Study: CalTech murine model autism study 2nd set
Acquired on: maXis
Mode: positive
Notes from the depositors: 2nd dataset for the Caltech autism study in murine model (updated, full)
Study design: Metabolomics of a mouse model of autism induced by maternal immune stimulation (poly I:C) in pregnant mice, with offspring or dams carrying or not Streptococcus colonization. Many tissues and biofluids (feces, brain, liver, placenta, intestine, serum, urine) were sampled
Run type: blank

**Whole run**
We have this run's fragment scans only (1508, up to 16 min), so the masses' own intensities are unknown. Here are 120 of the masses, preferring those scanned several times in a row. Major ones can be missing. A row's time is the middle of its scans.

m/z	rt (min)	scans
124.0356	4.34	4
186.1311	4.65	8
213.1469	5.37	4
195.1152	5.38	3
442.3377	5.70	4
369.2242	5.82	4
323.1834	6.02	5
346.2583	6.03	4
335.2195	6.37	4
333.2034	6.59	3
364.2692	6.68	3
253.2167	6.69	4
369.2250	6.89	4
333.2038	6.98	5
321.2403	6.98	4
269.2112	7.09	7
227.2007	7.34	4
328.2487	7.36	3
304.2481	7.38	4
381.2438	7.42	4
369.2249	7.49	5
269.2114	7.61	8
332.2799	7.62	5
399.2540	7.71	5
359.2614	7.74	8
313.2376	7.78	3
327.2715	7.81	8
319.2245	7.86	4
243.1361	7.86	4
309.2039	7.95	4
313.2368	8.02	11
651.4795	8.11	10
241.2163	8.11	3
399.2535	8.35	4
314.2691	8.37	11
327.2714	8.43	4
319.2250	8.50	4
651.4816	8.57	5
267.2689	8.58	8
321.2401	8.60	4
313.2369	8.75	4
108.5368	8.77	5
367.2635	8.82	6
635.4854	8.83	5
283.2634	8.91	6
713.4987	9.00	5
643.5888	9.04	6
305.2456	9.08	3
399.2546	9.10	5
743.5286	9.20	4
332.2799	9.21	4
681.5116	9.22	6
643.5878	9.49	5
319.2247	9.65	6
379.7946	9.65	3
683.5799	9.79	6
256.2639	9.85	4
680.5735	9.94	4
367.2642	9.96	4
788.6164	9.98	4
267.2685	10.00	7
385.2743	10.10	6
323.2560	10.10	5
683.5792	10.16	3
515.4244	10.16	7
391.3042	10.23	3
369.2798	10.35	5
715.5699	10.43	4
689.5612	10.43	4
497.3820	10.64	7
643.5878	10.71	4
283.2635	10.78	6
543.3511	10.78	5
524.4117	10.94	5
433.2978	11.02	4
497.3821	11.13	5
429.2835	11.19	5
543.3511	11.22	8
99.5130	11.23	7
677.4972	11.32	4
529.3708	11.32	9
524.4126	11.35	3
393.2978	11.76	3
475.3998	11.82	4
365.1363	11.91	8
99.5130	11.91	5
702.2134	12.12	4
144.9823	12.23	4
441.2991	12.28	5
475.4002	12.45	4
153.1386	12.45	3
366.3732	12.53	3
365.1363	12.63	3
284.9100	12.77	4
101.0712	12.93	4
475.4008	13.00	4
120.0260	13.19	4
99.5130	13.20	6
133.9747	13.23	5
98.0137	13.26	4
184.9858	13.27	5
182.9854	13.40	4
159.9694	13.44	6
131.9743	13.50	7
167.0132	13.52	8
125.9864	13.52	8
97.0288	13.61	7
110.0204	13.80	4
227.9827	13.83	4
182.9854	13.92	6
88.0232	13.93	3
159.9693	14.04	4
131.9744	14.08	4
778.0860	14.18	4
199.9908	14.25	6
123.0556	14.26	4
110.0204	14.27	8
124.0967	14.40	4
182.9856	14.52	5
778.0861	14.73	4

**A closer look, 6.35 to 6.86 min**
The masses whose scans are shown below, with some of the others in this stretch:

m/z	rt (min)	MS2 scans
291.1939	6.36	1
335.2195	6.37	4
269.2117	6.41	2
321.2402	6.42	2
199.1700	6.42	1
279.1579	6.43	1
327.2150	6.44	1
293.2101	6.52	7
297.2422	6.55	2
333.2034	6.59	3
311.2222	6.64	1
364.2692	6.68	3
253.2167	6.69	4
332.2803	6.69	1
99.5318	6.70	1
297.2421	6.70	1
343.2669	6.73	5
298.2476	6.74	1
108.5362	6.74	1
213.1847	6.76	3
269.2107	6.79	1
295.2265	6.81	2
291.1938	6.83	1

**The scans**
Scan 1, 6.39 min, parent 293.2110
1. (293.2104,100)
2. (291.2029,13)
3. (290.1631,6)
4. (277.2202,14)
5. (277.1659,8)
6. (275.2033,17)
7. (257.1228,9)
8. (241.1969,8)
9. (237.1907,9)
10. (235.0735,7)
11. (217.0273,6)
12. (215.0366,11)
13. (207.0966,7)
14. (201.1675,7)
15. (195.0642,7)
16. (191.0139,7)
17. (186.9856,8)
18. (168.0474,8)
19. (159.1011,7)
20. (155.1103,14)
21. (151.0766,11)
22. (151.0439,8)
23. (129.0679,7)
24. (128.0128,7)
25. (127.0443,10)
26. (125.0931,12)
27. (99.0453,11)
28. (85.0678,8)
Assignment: Tentative composition C18H29O3+.

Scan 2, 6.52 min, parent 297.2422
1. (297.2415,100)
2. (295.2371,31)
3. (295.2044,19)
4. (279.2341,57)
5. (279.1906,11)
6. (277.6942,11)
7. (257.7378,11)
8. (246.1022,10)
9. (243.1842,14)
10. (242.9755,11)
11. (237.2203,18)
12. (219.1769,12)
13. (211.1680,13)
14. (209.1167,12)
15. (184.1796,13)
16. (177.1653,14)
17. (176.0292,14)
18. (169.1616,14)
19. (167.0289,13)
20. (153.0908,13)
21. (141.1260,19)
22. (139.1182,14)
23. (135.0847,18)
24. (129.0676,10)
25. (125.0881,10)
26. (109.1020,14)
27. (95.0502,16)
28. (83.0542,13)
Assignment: Tentative composition C18H33O3+.

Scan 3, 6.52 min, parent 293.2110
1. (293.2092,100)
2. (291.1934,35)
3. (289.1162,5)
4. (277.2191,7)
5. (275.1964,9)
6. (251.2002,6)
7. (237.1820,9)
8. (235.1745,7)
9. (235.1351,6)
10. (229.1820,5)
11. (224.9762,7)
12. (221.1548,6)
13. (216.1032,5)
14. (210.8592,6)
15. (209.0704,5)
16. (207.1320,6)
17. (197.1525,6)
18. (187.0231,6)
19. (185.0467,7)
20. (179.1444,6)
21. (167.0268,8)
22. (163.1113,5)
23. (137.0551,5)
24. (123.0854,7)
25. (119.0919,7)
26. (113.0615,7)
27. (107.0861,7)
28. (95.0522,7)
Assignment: Tentative composition C18H29O3+.

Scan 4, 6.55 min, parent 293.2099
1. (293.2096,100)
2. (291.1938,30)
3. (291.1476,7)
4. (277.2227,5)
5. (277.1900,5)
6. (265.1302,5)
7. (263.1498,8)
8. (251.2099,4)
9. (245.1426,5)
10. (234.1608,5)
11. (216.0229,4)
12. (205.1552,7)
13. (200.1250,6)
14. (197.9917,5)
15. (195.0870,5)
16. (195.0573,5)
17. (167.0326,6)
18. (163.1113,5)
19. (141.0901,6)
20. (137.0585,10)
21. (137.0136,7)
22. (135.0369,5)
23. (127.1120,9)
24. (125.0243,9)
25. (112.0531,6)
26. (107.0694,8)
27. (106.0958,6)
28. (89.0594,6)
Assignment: Small ions: 125.0243 C6H5O3+, 107.0694 C4H11O3+, 89.0594 C4H9O2+. Commonly read as 89.0594 (polyethylene glycol unit), though other structures fit. No formula scored well. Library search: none.

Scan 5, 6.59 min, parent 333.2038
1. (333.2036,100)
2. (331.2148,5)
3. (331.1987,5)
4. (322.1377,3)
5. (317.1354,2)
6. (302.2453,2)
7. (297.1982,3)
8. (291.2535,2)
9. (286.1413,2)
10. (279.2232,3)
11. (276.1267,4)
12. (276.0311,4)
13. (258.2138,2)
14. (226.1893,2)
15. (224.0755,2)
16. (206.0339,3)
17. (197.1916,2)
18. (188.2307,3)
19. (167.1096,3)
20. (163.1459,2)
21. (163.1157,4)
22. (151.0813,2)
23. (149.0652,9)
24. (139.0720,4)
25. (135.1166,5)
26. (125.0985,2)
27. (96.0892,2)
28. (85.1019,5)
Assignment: Tentative composition C18H30NaO4+. This ion alone may not settle the call.

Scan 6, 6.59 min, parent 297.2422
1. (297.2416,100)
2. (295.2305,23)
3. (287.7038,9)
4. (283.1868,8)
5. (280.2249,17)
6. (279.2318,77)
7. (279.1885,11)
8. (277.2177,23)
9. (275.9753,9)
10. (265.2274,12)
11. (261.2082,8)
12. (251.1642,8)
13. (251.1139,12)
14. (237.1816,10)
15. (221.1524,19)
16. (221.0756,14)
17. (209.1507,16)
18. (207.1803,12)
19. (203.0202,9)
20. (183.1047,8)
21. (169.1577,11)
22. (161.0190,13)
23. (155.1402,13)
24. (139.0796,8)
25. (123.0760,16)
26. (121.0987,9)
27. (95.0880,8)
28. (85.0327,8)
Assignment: The ion is C18H33O3+.

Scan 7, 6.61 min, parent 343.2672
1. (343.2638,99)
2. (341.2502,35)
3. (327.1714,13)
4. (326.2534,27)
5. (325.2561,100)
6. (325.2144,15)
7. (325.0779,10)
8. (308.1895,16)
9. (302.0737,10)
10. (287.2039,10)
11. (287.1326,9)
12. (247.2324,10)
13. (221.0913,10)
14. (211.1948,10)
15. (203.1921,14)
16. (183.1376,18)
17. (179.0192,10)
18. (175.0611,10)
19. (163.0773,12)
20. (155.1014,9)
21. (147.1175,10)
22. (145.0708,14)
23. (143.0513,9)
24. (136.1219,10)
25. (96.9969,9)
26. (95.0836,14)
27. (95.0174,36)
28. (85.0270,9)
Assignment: Losses from the precursor: H2O to 325.2561. Candidate ion formulas, none certain: C20H39O2S+ 0.13. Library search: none.

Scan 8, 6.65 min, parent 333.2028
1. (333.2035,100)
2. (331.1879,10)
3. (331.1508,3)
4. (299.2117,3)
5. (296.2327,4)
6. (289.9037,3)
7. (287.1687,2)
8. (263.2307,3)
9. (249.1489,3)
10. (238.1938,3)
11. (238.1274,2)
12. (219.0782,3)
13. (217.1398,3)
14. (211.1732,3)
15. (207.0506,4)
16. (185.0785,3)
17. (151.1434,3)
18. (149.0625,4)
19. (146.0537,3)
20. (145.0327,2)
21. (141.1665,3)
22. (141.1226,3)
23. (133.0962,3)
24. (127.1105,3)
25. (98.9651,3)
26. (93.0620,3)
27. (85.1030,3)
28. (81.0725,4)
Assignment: The ion is C18H30NaO4+. This ion alone may not settle the call.

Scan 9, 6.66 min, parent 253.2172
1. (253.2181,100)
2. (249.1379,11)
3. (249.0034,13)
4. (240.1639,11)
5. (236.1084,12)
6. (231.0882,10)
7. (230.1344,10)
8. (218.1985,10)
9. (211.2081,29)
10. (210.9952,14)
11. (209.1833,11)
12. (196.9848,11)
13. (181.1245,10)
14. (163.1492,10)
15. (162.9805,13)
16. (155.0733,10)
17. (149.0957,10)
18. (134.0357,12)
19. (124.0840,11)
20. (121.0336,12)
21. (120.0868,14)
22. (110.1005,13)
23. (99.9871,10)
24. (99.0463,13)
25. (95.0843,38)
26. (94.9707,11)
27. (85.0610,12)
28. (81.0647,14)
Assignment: Tentative composition C16H29O2+.

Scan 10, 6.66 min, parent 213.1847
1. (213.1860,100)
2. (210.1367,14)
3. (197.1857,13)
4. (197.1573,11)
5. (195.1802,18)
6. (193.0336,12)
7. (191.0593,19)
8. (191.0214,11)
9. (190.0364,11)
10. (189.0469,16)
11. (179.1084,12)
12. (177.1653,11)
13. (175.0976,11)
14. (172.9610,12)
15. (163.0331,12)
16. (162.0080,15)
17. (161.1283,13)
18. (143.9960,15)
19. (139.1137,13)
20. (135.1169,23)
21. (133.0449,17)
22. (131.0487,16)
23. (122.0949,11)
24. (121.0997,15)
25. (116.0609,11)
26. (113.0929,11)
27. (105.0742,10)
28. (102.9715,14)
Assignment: Tentative composition C13H25O2+. Some main peaks are unassigned, so the spectrum may be mixed.

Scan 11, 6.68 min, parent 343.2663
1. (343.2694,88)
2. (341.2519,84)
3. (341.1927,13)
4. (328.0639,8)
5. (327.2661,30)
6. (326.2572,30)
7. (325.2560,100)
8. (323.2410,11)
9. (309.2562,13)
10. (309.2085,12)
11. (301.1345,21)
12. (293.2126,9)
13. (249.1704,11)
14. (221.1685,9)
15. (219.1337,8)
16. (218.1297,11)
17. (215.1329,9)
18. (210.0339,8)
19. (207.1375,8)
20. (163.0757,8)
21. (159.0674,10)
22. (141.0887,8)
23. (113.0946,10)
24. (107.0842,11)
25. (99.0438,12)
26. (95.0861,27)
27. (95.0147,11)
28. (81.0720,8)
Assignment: Losses from the precursor: H2O to 325.2560. Small ions: 95.0861 C7H11+. No formula scored well. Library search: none.

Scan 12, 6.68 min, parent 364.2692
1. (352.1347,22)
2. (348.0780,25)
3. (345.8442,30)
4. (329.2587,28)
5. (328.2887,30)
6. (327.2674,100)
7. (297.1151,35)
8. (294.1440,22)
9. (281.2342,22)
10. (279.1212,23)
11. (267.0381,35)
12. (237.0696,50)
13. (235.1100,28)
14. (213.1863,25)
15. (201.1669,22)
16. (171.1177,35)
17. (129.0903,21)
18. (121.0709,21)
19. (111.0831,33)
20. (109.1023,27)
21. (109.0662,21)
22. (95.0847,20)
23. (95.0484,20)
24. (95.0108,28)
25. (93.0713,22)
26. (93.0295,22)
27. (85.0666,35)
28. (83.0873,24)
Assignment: Small ions: 109.1023 C8H13+, 109.0662 C7H9O+, 93.0713 C7H9+. No formula scored well. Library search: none.

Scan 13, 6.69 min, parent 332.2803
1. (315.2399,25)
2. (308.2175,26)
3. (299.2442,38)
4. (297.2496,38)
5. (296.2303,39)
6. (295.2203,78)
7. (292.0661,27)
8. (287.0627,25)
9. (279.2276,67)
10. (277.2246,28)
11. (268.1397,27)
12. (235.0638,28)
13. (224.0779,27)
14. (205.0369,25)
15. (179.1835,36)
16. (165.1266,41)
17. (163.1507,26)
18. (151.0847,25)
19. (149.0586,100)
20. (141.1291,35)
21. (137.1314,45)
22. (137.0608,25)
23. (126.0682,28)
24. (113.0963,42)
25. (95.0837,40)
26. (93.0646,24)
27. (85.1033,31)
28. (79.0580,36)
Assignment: Tentative composition C18H38NO4+. Some main peaks are unassigned, so the spectrum may be mixed.

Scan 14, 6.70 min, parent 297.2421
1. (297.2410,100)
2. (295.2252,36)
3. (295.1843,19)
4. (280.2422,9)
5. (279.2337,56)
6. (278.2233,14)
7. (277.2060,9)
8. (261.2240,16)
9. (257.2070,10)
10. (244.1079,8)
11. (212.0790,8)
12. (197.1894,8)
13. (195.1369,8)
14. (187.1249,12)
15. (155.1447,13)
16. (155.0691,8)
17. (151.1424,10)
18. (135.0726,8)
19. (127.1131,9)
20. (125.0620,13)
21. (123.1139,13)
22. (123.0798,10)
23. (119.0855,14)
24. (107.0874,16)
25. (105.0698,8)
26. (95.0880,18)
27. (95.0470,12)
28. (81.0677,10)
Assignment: The ion is C18H33O3+.

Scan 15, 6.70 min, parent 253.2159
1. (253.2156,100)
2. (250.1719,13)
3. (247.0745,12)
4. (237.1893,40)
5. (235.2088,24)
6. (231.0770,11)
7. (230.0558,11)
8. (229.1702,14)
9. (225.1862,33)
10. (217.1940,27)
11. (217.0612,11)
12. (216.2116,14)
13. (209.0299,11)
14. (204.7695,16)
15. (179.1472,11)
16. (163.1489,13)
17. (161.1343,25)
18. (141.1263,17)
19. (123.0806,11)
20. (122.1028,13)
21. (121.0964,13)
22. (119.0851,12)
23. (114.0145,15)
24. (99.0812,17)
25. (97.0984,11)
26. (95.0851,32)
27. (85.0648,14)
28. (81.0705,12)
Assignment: Tentative composition C16H29O2+.

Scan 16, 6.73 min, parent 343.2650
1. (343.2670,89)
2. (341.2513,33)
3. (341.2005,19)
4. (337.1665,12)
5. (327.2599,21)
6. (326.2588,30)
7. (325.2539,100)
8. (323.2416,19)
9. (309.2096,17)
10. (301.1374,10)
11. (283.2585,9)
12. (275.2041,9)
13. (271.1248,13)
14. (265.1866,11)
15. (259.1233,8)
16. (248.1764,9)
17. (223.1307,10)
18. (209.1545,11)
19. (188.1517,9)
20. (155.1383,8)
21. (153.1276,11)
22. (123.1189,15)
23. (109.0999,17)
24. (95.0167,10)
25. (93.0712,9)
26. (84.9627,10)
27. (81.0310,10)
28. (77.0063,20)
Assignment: Losses from the precursor: H2O to 325.2539. Small ions: 93.0712 C7H9+. No formula scored well. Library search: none.

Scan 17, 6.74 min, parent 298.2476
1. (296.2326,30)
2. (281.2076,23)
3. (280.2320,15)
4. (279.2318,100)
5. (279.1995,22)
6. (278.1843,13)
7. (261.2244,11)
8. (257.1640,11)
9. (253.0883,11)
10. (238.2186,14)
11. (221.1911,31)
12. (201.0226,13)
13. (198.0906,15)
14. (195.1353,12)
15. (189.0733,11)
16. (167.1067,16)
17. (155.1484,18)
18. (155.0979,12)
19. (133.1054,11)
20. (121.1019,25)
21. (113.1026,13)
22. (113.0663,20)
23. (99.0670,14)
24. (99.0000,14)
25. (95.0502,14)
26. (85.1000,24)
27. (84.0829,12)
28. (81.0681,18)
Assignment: Small ions: 121.1019 C9H13+, 95.0502 C6H7O+. No formula scored well. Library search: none.

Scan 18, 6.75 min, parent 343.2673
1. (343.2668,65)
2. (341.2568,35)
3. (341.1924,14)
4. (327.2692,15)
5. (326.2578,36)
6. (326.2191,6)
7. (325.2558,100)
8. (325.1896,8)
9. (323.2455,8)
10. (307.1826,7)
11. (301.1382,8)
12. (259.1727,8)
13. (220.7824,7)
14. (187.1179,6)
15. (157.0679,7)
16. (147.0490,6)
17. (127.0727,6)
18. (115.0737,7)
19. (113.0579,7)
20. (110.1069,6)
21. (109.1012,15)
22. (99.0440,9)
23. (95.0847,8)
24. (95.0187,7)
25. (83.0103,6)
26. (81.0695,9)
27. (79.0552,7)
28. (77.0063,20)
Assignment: Losses from the precursor: H2O to 325.2558. Small ions: 109.1012 C8H13+, 79.0552 C6H7+. No formula scored well. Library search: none.

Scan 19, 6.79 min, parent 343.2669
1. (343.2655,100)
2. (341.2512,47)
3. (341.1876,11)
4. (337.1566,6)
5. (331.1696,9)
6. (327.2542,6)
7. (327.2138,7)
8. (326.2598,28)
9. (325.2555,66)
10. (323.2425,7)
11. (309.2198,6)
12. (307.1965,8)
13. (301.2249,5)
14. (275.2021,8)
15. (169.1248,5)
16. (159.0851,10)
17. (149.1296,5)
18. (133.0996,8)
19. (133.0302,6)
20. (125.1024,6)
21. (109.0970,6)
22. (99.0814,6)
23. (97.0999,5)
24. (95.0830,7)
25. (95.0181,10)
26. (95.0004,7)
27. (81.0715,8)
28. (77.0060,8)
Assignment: Losses from the precursor: H2O to 325.2555. Small ions: 99.0814 C6H11O+. No formula scored well. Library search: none.

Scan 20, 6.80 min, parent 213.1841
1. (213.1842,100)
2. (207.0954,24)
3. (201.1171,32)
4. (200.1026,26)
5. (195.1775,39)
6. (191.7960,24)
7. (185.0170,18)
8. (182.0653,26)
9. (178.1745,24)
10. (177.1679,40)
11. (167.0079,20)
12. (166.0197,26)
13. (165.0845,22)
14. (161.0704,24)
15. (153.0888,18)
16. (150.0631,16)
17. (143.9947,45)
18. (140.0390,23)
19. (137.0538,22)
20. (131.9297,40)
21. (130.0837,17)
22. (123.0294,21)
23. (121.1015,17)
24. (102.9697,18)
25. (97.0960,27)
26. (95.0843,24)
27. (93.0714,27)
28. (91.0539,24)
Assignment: Tentative composition C13H25O2+. A better scan would help confirm this. Some main peaks are unassigned, so the spectrum may be mixed.

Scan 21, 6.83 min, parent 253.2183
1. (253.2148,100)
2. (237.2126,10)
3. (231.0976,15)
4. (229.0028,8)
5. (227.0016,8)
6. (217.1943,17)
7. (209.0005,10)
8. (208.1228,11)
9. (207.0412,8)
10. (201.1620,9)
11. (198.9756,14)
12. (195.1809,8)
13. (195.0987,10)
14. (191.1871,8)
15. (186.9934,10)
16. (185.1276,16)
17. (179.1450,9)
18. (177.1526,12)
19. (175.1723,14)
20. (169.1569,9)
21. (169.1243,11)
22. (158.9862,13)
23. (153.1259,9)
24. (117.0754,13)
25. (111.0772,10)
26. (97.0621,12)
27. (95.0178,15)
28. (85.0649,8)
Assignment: Tentative composition C16H29O2+. A better scan would help confirm this. Some main peaks are unassigned, so the spectrum may be mixed.

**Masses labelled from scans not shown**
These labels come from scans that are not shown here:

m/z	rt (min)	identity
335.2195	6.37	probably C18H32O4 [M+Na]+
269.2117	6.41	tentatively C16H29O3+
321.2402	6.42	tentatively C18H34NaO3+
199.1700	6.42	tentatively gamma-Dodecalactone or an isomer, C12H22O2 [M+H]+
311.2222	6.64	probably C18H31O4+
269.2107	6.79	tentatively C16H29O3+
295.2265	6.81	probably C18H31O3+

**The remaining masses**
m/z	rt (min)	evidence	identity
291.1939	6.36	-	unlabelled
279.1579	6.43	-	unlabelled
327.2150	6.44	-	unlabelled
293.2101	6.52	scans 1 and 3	tentatively C18H29O3+
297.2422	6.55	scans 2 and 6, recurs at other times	tentatively C18H33O3+ (perhaps background, or a peak's tail)
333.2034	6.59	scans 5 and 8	tentatively C18H30NaO4+
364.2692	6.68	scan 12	unlabelled
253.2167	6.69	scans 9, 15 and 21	tentatively C16H29O2+
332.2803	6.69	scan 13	tentatively C18H38NO4+ (the spectrum may be mixed)
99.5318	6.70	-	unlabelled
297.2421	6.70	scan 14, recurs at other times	probably C18H33O3+ (perhaps background, or a peak's tail)
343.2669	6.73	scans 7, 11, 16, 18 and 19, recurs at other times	unlabelled (perhaps background, or a peak's tail)
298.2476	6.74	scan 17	unlabelled
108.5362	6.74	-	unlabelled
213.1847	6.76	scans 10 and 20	tentatively C13H25O2+ (the spectrum may be mixed)
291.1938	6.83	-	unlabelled